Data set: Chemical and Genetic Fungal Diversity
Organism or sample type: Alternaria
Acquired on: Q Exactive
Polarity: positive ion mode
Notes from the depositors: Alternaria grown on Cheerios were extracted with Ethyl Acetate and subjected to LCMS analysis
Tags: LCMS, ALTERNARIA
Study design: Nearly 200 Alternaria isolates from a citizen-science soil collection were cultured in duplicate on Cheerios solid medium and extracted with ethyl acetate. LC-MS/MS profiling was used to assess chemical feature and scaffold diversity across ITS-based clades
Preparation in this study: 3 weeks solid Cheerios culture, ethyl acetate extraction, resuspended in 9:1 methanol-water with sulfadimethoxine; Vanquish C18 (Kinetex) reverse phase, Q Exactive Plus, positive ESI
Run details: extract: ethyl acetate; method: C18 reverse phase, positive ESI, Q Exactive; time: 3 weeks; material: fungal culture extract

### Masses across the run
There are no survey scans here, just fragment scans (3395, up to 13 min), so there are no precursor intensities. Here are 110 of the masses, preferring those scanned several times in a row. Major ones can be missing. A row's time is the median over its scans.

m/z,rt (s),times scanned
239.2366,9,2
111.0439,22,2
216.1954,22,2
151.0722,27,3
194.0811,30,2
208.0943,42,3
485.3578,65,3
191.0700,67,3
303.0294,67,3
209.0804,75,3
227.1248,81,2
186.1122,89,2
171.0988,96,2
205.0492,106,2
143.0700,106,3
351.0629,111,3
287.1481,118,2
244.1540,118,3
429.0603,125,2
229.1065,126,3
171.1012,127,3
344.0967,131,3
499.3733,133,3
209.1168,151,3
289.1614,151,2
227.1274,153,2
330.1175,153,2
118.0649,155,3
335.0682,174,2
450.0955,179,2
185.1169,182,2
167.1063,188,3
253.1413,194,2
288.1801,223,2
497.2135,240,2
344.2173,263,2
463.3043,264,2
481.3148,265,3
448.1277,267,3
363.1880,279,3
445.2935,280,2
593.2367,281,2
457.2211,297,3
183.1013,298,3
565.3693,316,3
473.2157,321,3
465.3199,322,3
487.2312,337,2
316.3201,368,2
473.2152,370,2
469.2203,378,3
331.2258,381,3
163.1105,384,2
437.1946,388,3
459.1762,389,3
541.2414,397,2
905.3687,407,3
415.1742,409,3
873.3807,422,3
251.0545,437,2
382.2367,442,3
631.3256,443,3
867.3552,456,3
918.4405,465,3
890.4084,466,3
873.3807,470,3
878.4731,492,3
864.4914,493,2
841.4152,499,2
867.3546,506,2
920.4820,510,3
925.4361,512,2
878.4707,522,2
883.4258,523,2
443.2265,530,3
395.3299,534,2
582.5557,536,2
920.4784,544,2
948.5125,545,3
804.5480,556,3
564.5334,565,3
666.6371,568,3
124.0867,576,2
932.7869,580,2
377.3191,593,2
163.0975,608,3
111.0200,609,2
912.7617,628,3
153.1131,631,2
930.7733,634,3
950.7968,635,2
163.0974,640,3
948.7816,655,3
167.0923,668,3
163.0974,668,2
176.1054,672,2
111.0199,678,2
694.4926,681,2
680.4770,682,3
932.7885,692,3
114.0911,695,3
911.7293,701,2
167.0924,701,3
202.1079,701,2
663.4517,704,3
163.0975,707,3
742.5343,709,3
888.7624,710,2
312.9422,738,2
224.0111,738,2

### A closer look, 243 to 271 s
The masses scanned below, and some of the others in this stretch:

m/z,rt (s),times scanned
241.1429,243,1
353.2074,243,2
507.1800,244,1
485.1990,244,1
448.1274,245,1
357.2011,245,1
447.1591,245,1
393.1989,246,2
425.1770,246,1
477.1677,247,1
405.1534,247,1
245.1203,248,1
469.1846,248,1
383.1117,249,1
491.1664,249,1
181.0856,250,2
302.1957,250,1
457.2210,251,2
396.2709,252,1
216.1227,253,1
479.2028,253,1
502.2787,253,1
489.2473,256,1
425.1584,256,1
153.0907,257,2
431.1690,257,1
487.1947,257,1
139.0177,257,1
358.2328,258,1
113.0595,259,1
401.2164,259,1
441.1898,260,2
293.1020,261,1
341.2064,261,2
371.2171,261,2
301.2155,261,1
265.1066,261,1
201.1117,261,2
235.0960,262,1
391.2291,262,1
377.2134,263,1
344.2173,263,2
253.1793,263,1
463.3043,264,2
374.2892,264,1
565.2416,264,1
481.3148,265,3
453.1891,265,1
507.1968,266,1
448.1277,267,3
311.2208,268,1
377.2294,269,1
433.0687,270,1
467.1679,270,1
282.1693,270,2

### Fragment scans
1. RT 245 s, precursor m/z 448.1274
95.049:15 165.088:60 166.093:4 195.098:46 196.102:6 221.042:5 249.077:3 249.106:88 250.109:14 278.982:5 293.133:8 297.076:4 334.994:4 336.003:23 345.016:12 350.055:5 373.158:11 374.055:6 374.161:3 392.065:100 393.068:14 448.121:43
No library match. Formula: undetermined. Neutral losses: C4H8 to 392.065. Fragments with one fitting formula: 95.049 C6H7O+.

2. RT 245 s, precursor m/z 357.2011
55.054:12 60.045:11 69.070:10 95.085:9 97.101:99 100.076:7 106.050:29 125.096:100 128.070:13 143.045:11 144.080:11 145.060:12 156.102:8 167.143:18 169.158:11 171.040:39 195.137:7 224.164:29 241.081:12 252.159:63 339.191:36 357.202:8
C17H29N2O6+; most likely C17H28N2O6 as [M+H]+. No structure assigned. Estimated probability 0.87. Likely class: Carboxylic acids and derivatives.
Peaks:
- 357.202 precursor
- 339.191 C17H27N2O5+ (loss of H2O)
- 252.159 C14H22NO3+ (loss of C3H7NO3)
- 241.081 C10H13N2O5+ (loss of C7H16O)
- 224.164 C13H22NO2+ (loss of C4H7NO4)
- 195.137 C12H19O2+ (loss of C5H10N2O4)
- 171.040 C6H7N2O4+ (loss of C11H22O2)
- 169.158 C11H21O+ (loss of C6H8N2O5)
- 167.143 C11H19O+ (loss of C6H10N2O5)
- 156.102 C8H14NO2+
- 145.060 C5H9N2O3+
- 144.080 C10H10N+
- 143.045 C5H7N2O3+
- 128.070 C6H10NO2+
- 125.096 C8H13O+
- 106.050 C3H8NO3+
- 100.076 C5H10NO+
- 97.101 C7H13+
- 95.085 C7H11+
- 69.070 C5H9+
- 60.045 C2H6NO+
- 55.054 C4H7+

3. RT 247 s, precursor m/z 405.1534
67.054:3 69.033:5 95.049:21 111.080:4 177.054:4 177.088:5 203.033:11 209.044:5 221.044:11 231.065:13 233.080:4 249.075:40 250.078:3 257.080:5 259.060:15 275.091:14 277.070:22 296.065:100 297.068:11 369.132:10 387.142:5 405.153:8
Composition C21H25O8+; not identified further. A better scan would help confirm this. Estimated probability 0.93.
Peaks:
- 405.153 precursor
- 387.142 C21H23O7+ (loss of H2O)
- 369.132 C21H21O6+ (loss of 2 H2O)
- 277.070 C14H13O6+ (loss of C7H12O2)
- 275.091 C15H15O5+ (loss of C6H10O3)
- 259.060 C14H11O5+ (loss of C7H14O3)
- 257.080 C15H13O4+ (loss of C6H12O4)
- 249.075 C13H13O5+ (loss of C8H12O3)
- 231.065 C13H11O4+ (loss of C8H14O4)
- 221.044 C11H9O5+ (loss of C10H16O3)
- 209.044 C10H9O5+ (loss of C11H16O3)
- 203.033 C11H7O4+
- 95.049 C6H7O+
- 69.033 C4H5O+

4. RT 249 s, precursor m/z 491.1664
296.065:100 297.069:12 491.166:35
Composition C26H28NaO8+; not identified further. Another ion of the same compound would help confirm this. Estimated probability 0.92.
Peaks:
- 491.166 precursor
- 296.065 C15H13NaO5+•

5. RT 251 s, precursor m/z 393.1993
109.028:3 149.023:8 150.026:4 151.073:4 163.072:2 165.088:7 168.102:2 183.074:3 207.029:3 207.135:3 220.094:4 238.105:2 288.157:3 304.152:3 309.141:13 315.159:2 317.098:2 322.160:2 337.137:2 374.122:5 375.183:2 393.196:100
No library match. Formula: undetermined. Neutral losses: C4H8 to 337.137. Fragments with one fitting formula: 168.102 C9H14NO2+, 109.028 C6H5O2+.

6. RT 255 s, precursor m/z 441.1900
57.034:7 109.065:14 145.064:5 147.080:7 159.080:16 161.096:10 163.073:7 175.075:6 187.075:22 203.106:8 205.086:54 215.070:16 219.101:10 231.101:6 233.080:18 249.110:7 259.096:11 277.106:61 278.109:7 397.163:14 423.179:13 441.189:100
Composition C25H29O7+; not identified further. Estimated probability 0.93.
Peaks:
- 441.189 precursor
- 423.179 C25H27O6+ (loss of H2O)
- 397.163 C23H25O6+ (loss of C2H4O)
- 277.106 C15H17O5+ (loss of C10H12O2)
- 259.096 C15H15O4+ (loss of C10H14O3)
- 233.080 C13H13O4+
- 231.101 C14H15O3+
- 219.101 C13H15O3+
- 215.070 C13H11O3+
- 205.086 C12H13O3+
- 203.106 C13H15O2+
- 187.075 C12H11O2+
- 175.075 C11H11O2+
- 161.096 C11H13O+
- 159.080 C11H11O+
- 147.080 C10H11O+
- 145.064 C10H9O+
- 109.065 C7H9O+
- 57.034 C3H5O+

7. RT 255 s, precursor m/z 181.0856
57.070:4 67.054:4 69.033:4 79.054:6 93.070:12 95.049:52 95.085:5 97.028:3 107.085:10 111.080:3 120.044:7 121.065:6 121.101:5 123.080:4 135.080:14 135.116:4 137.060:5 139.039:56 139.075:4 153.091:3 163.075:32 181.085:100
Composition C10H13O3+; not identified further. Estimated probability 1.00.
Peaks:
- 181.085 precursor
- 163.075 C10H11O2+ (loss of H2O)
- 153.091 C9H13O2+ (loss of CO)
- 139.075 C8H11O2+ (loss of C2H2O)
- 139.039 C7H7O3+ (loss of C3H6)
- 137.060 C8H9O2+ (loss of C2H4O)
- 135.080 C9H11O+ (loss of CH2O2)
- 123.080 C8H11O+ (loss of C2H2O2)
- 121.065 C8H9O+ (loss of C2H4O2)
- 111.080 C7H11O+ (loss of C3H2O2)
- 107.085 C8H11+ (loss of C2H2O3)
- 97.028 C5H5O2+ (loss of C5H8O)
- 95.085 C7H11+ (loss of C3H2O3)
- 95.049 C6H7O+ (loss of C4H6O2)
- 93.070 C7H9+ (loss of C3H4O3)
- 79.054 C6H7+ (loss of C4H6O3)
- 69.033 C4H5O+ (loss of C6H8O2)
- 67.054 C5H7+ (loss of C5H6O3)
- 57.070 C4H9+ (loss of C6H4O3)

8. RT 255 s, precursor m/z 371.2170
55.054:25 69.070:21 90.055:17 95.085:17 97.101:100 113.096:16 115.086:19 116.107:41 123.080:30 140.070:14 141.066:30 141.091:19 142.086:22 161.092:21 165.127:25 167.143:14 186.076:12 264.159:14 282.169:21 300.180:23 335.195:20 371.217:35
Best ion formula, uncertain: C18H31N2O6+. Another ion of the same compound would help confirm this. Estimated probability 0.80.
Peaks:
- 371.217 precursor
- 335.195 C18H27N2O4+ (loss of 2 H2O)
- 300.180 C15H26NO5+ (loss of C3H5NO)
- 282.169 C15H24NO4+ (loss of C3H7NO2)
- 264.159 C15H22NO3+ (loss of C3H9NO3)
- 186.076 C8H12NO4+ (loss of C10H19NO2)
- 167.143 C11H19O+
- 165.127 C11H17O+
- 161.092 C6H13N2O3+
- 142.086 C7H12NO2+
- 141.091 C8H13O2+
- 141.066 C6H9N2O2+
- 140.070 C7H10NO2+
- 123.080 C8H11O+
- 116.107 C6H14NO+
- 115.086 C5H11N2O+
- 113.096 C7H13O+
- 97.101 C7H13+
- 95.085 C7H11+
- 90.055 C3H8NO2+
- 69.070 C5H9+
- 55.054 C4H7+

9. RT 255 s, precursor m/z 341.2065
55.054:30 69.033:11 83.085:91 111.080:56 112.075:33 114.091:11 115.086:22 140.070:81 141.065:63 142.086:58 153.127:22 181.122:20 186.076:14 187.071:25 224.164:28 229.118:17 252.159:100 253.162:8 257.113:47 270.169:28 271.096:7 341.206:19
Best ion formula, uncertain: C20H30NaO3+. May be an in-source fragment. Much of the strong signal is not assigned to this ion.

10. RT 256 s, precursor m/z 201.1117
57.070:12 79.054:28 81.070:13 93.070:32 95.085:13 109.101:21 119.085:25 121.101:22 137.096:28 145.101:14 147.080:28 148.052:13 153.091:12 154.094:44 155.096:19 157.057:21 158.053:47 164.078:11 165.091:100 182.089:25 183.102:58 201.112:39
C10H17O4+; most likely C10H16O4 as [M+H]+. No structure assigned. Estimated probability 0.93.
Peaks:
- 201.112 precursor
- 165.091 C10H13O2+ (loss of 2 H2O)
- 153.091 C9H13O2+ (loss of CH4O2)
- 147.080 C10H11O+ (loss of 3 H2O)
- 137.096 C9H13O+ (loss of CH2O2 + H2O)
- 119.085 C9H11+
- 109.101 C8H13+ (loss of C2H4O4)
- 95.085 C7H11+ (loss of C3H6O4)
- 93.070 C7H9+ (loss of C3H8O4)
- 81.070 C6H9+ (loss of C4H8O4)
- 79.054 C6H7+ (loss of C4H10O4)
- 57.070 C4H9+ (loss of C6H8O4)

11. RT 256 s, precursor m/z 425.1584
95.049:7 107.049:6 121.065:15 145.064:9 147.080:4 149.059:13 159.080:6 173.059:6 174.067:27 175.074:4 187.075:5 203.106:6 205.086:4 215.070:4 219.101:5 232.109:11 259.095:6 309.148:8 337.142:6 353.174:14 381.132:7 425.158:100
Composition C24H25O7+; not identified further. Estimated probability 0.94.
Peaks:
- 425.158 precursor
- 381.132 C22H21O6+ (loss of C2H4O)
- 353.174 C22H25O4+ (loss of C2O3)
- 337.142 C21H21O4+ (loss of C3H4O3)
- 309.148 C20H21O3+ (loss of C4H4O4)
- 259.095 C15H15O4+ (loss of C9H10O3)
- 232.109 C14H16O3+•
- 219.101 C13H15O3+
- 215.070 C13H11O3+
- 205.086 C12H13O3+
- 203.106 C13H15O2+
- 187.075 C12H11O2+
- 175.074 C11H11O2+
- 174.067 C11H10O2+•
- 173.059 C11H9O2+
- 159.080 C11H11O+
- 149.059 C9H9O2+
- 147.080 C10H11O+
- 145.064 C10H9O+
- 121.065 C8H9O+
- 107.049 C7H7O+
- 95.049 C6H7O+

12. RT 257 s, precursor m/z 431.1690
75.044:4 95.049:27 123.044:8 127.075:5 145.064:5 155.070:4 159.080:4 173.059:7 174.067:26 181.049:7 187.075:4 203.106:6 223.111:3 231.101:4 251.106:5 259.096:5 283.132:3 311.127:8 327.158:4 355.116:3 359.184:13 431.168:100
Best ion formula, uncertain: C23H27O8+. Estimated probability 0.79.
Peaks:
- 431.168 precursor
- 359.184 C21H27O5+ (loss of C2O3)
- 355.116 C20H19O6+ (loss of C3H8O2)
- 327.158 C20H23O4+ (loss of C3H4O4)
- 311.127 C19H19O4+ (loss of C4H8O4)
- 283.132 C18H19O3+ (loss of C5H8O5)
- 259.096 C15H15O4+ (loss of C8H12O4)
- 251.106 C17H15O2+ (loss of C6H12O6)
- 231.101 C14H15O3+
- 223.111 C16H15O+
- 203.106 C13H15O2+
- 187.075 C12H11O2+
- 181.049 C9H9O4+
- 174.067 C11H10O2+•
- 173.059 C11H9O2+
- 159.080 C11H11O+
- 155.070 C8H11O3+
- 145.064 C10H9O+
- 127.075 C7H11O2+
- 123.044 C7H7O2+
- 95.049 C6H7O+
- 75.044 C3H7O2+

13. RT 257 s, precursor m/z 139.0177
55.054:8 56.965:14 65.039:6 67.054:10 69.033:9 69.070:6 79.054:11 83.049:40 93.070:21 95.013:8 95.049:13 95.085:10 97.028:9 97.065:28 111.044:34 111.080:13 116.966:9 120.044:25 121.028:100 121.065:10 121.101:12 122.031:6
Likely calcium adduct ion: CaC4H7N2O+. A better scan would help confirm this. Estimated probability 0.77.

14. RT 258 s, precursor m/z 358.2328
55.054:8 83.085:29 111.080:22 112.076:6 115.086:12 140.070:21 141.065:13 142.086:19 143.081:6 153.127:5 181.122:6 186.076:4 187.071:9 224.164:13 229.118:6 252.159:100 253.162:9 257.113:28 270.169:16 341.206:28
C17H32N3O5+; most likely C17H28N2O5 as [M+NH4]+. No structure assigned. Estimated probability 0.81.
Peaks:
- 341.206 C17H29N2O5+ (loss of NH3)
- 270.169 C14H24NO4+ (loss of C3H8N2O)
- 257.113 C11H17N2O5+ (loss of C6H15N)
- 252.159 C14H22NO3+ (loss of C3H10N2O2)
- 229.118 C10H17N2O4+ (loss of C7H15NO)
- 224.164 C13H22NO2+ (loss of C4H10N2O3)
- 187.071 C7H11N2O4+ (loss of C10H21NO)
- 186.076 C8H12NO4+ (loss of C9H20N2O)
- 181.122 C11H17O2+ (loss of C6H15N3O3)
- 153.127 C10H17O+
- 143.081 C6H11N2O2+
- 142.086 C7H12NO2+
- 141.065 C6H9N2O2+
- 140.070 C7H10NO2+
- 115.086 C5H11N2O+
- 112.076 C6H10NO+
- 111.080 C7H11O+
- 83.085 C6H11+
- 55.054 C4H7+

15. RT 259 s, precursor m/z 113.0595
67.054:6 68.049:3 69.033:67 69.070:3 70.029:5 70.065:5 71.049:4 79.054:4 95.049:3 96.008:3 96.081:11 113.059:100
Composition C6H9O2+; not identified further. Estimated probability 1.00.
Structure candidates for C6H10O3 [M+H-H2O]+, most likely first:
- 39% (Hydroxyethyl)methacrylate, C=C(C)C(=O)OCCO
- 61% something else
Peaks:
- 113.059 precursor
- 95.049 C6H7O+ (loss of H2O)
- 71.049 C4H7O+ (loss of C2H2O)
- 69.070 C5H9+ (loss of CO2)
- 69.033 C4H5O+ (loss of C2H4O)
- 67.054 C5H7+ (loss of CH2O2)

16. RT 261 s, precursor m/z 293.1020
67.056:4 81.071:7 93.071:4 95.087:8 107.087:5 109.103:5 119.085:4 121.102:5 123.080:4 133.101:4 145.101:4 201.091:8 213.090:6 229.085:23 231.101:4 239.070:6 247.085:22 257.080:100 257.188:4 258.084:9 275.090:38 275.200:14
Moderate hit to Altenuene, OC1CC2(C)OC(=O)c3c(O)cc(OC)cc3C2=CC1O; C15H16O6 as [M+H]+. The formula is firmer than the structure. (Organoheterocyclic compounds > Benzopyrans).
Peaks:
- 275.090 C15H15O5+ (loss of H2O)
- 257.080 C15H13O4+ (loss of 2 H2O)
- 239.070 C15H11O3+ (loss of 3 H2O)
- 231.101 C14H15O3+ (loss of CH2O3)
- 229.085 C14H13O3+ (loss of CH2O2 + H2O)
- 213.090 C14H13O2+ (loss of CH4O4)
- 201.091 C13H13O2+ (loss of C2H4O4)

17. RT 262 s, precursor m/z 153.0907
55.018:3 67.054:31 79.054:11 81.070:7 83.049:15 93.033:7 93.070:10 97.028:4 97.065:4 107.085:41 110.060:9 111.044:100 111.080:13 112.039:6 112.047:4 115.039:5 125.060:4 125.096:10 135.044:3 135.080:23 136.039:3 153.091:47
Composition C9H13O2+; not identified further. May be an in-source fragment. Estimated probability 1.00.
Peaks:
- 153.091 precursor
- 135.080 C9H11O+ (loss of H2O)
- 125.096 C8H13O+ (loss of CO)
- 125.060 C7H9O2+ (loss of C2H4)
- 111.080 C7H11O+ (loss of C2H2O)
- 111.044 C6H7O2+ (loss of C3H6)
- 107.085 C8H11+ (loss of CH2O2)
- 93.070 C7H9+ (loss of C2H4O2)
- 93.033 C6H5O+ (loss of C3H8O)
- 83.049 C5H7O+ (loss of C4H6O)
- 81.070 C6H9+ (loss of C3H4O2)
- 79.054 C6H7+ (loss of C3H6O2)
- 67.054 C5H7+ (loss of C4H6O2)

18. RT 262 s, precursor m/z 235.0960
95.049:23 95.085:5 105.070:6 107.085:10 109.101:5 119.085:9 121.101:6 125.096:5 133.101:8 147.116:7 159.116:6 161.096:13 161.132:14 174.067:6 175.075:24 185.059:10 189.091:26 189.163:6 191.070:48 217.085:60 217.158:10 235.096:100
Composition C13H15O4+; not identified further. Estimated probability 1.00.
Peaks:
- 235.096 precursor
- 217.085 C13H13O3+ (loss of H2O)
- 191.070 C11H11O3+ (loss of C2H4O)
- 189.091 C12H13O2+ (loss of CH2O2)
- 185.059 C12H9O2+
- 175.075 C11H11O2+ (loss of C2H4O2)
- 161.096 C11H13O+ (loss of C2H2O3)
- 147.116 C11H15+ (loss of C2O4)
- 133.101 C10H13+ (loss of C3H2O4)
- 119.085 C9H11+ (loss of C4H4O4)
- 107.085 C8H11+ (loss of C5H4O4)
- 105.070 C8H9+ (loss of C5H6O4)
- 95.085 C7H11+ (loss of C6H4O4)
- 95.049 C6H7O+ (loss of C7H8O3)

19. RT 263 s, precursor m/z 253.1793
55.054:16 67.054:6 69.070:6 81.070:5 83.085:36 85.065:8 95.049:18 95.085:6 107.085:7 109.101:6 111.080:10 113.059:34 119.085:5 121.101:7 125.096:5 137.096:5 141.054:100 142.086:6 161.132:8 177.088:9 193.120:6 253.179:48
Composition C15H25O3+; not identified further. Estimated probability 1.00.
Peaks:
- 253.179 precursor
- 161.132 C12H17+ (loss of C3H8O3)
- 141.054 C7H9O3+ (loss of C8H16)
- 137.096 C9H13O+ (loss of C6H12O2)
- 125.096 C8H13O+ (loss of C7H12O2)
- 119.085 C9H11+ (loss of C6H14O3)
- 113.059 C6H9O2+ (loss of C9H16O)
- 111.080 C7H11O+ (loss of C8H14O2)
- 109.101 C8H13+ (loss of C7H12O3)
- 107.085 C8H11+ (loss of C7H14O3)
- 95.085 C7H11+ (loss of C8H14O3)
- 95.049 C6H7O+ (loss of C9H18O2)
- 85.065 C5H9O+ (loss of C10H16O2)
- 83.085 C6H11+ (loss of C9H14O3)
- 81.070 C6H9+ (loss of C9H16O3)
- 69.070 C5H9+ (loss of C10H16O3)
- 67.054 C5H7+ (loss of C10H18O3)
- 55.054 C4H7+ (loss of C11H18O3)

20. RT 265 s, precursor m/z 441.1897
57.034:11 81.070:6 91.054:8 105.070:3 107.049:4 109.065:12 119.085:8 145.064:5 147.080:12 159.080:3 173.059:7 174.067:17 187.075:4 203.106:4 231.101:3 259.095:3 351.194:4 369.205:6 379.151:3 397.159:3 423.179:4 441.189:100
Composition C25H29O7+; not identified further. Estimated probability 0.98.
Peaks:
- 441.189 precursor
- 423.179 C25H27O6+ (loss of H2O)
- 369.205 C23H29O4+ (loss of C2O3)
- 351.194 C23H27O3+ (loss of C2H2O4)
- 259.095 C15H15O4+ (loss of C10H14O3)
- 231.101 C14H15O3+
- 203.106 C13H15O2+
- 187.075 C12H11O2+
- 174.067 C11H10O2+•
- 173.059 C11H9O2+
- 159.080 C11H11O+
- 147.080 C10H11O+
- 145.064 C10H9O+
- 119.085 C9H11+
- 109.065 C7H9O+
- 107.049 C7H7O+
- 105.070 C8H9+
- 91.054 C7H7+
- 81.070 C6H9+
- 57.034 C3H5O+

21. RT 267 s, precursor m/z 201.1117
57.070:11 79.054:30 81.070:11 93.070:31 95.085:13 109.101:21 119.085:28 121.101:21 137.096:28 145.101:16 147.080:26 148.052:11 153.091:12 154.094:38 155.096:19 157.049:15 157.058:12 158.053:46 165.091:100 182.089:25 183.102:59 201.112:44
C10H17O4+; most likely C10H16O4 as [M+H]+. No structure assigned. Estimated probability 0.94.
Peaks:
- 201.112 precursor
- 165.091 C10H13O2+ (loss of 2 H2O)
- 157.049 C7H9O4+ (loss of C3H8)
- 153.091 C9H13O2+ (loss of CH4O2)
- 147.080 C10H11O+ (loss of 3 H2O)
- 137.096 C9H13O+ (loss of CH2O2 + H2O)
- 119.085 C9H11+
- 109.101 C8H13+ (loss of C2H4O4)
- 95.085 C7H11+ (loss of C3H6O4)
- 93.070 C7H9+ (loss of C3H8O4)
- 81.070 C6H9+ (loss of C4H8O4)
- 79.054 C6H7+ (loss of C4H10O4)
- 57.070 C4H9+ (loss of C6H8O4)

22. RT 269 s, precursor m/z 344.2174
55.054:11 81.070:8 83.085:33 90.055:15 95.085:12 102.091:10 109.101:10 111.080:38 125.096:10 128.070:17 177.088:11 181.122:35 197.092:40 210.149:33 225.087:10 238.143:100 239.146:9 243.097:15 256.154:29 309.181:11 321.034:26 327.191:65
C16H30N3O5+; most likely C16H26N2O5 as [M+NH4]+. No structure assigned. Estimated probability 0.85.
Peaks:
- 327.191 C16H27N2O5+ (loss of NH3)
- 309.181 C16H25N2O4+ (loss of H2O + NH3)
- 256.154 C13H22NO4+ (loss of C3H8N2O)
- 243.097 C10H15N2O5+ (loss of C6H15N)
- 238.143 C13H20NO3+ (loss of C3H10N2O2)
- 210.149 C12H20NO2+ (loss of C4H10N2O3)
- 197.092 C9H13N2O3+ (loss of C7H17NO2)
- 181.122 C11H17O2+ (loss of C5H13N3O3)
- 128.070 C6H10NO2+
- 125.096 C8H13O+
- 111.080 C7H11O+
- 109.101 C8H13+
- 102.091 C5H12NO+
- 95.085 C7H11+
- 90.055 C3H8NO2+
- 83.085 C6H11+
- 81.070 C6H9+
- 55.054 C4H7+

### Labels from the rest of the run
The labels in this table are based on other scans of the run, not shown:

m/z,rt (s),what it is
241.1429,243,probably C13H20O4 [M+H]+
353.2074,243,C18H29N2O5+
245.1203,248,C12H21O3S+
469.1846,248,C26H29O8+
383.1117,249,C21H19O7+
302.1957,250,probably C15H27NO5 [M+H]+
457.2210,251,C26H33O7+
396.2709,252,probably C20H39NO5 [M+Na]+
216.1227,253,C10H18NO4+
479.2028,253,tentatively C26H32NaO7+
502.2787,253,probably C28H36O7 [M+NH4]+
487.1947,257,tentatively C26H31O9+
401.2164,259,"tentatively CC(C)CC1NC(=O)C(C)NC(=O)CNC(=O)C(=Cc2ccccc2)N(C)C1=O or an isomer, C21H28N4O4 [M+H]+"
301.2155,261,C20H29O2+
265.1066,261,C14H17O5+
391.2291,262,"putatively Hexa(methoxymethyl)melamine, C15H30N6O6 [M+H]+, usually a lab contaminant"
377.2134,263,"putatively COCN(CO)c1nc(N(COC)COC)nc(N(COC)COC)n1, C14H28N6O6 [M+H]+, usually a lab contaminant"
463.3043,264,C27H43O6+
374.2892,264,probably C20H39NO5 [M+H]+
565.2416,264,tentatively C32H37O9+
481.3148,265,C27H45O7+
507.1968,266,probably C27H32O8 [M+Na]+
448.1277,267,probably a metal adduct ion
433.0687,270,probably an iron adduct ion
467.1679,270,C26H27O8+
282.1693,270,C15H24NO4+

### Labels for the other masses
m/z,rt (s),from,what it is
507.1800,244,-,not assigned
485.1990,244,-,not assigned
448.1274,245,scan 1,not assigned
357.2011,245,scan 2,probably C17H28N2O6 [M+H]+
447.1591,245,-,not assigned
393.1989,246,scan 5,not assigned
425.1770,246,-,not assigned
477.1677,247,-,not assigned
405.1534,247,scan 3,probably C21H25O8+
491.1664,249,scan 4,probably C26H28NaO8+
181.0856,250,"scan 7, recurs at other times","C10H13O3+ (perhaps background, or a peak's tail)"
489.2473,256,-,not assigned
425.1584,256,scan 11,C24H25O7+
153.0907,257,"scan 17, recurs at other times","C9H13O2+ (perhaps background, or a peak's tail)"
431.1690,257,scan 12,tentatively C23H27O8+
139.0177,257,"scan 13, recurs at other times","probably a calcium adduct ion (perhaps background, or a peak's tail)"
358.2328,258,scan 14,probably C17H28N2O5 [M+NH4]+
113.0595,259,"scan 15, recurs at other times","C6H9O2+ (perhaps background, or a peak's tail)"
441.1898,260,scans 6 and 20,C25H29O7+
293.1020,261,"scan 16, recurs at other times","tentatively Altenuene or an isomer, C15H16O6 [M+H]+ (perhaps background, or a peak's tail)"
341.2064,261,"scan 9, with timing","tentatively C20H30NaO3+ (the spectrum may be mixed), though it may just be [M+H]+ of the molecule that gives 358.2328 (C17H28N2O5)"
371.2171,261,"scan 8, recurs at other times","tentatively C18H31N2O6+ (perhaps background, or a peak's tail)"
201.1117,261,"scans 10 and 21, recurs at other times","probably C10H16O4 [M+H]+ (perhaps background, or a peak's tail)"
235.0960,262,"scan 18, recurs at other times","C13H15O4+ (perhaps background, or a peak's tail)"
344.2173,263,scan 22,probably C16H26N2O5 [M+NH4]+
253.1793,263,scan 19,C15H25O3+
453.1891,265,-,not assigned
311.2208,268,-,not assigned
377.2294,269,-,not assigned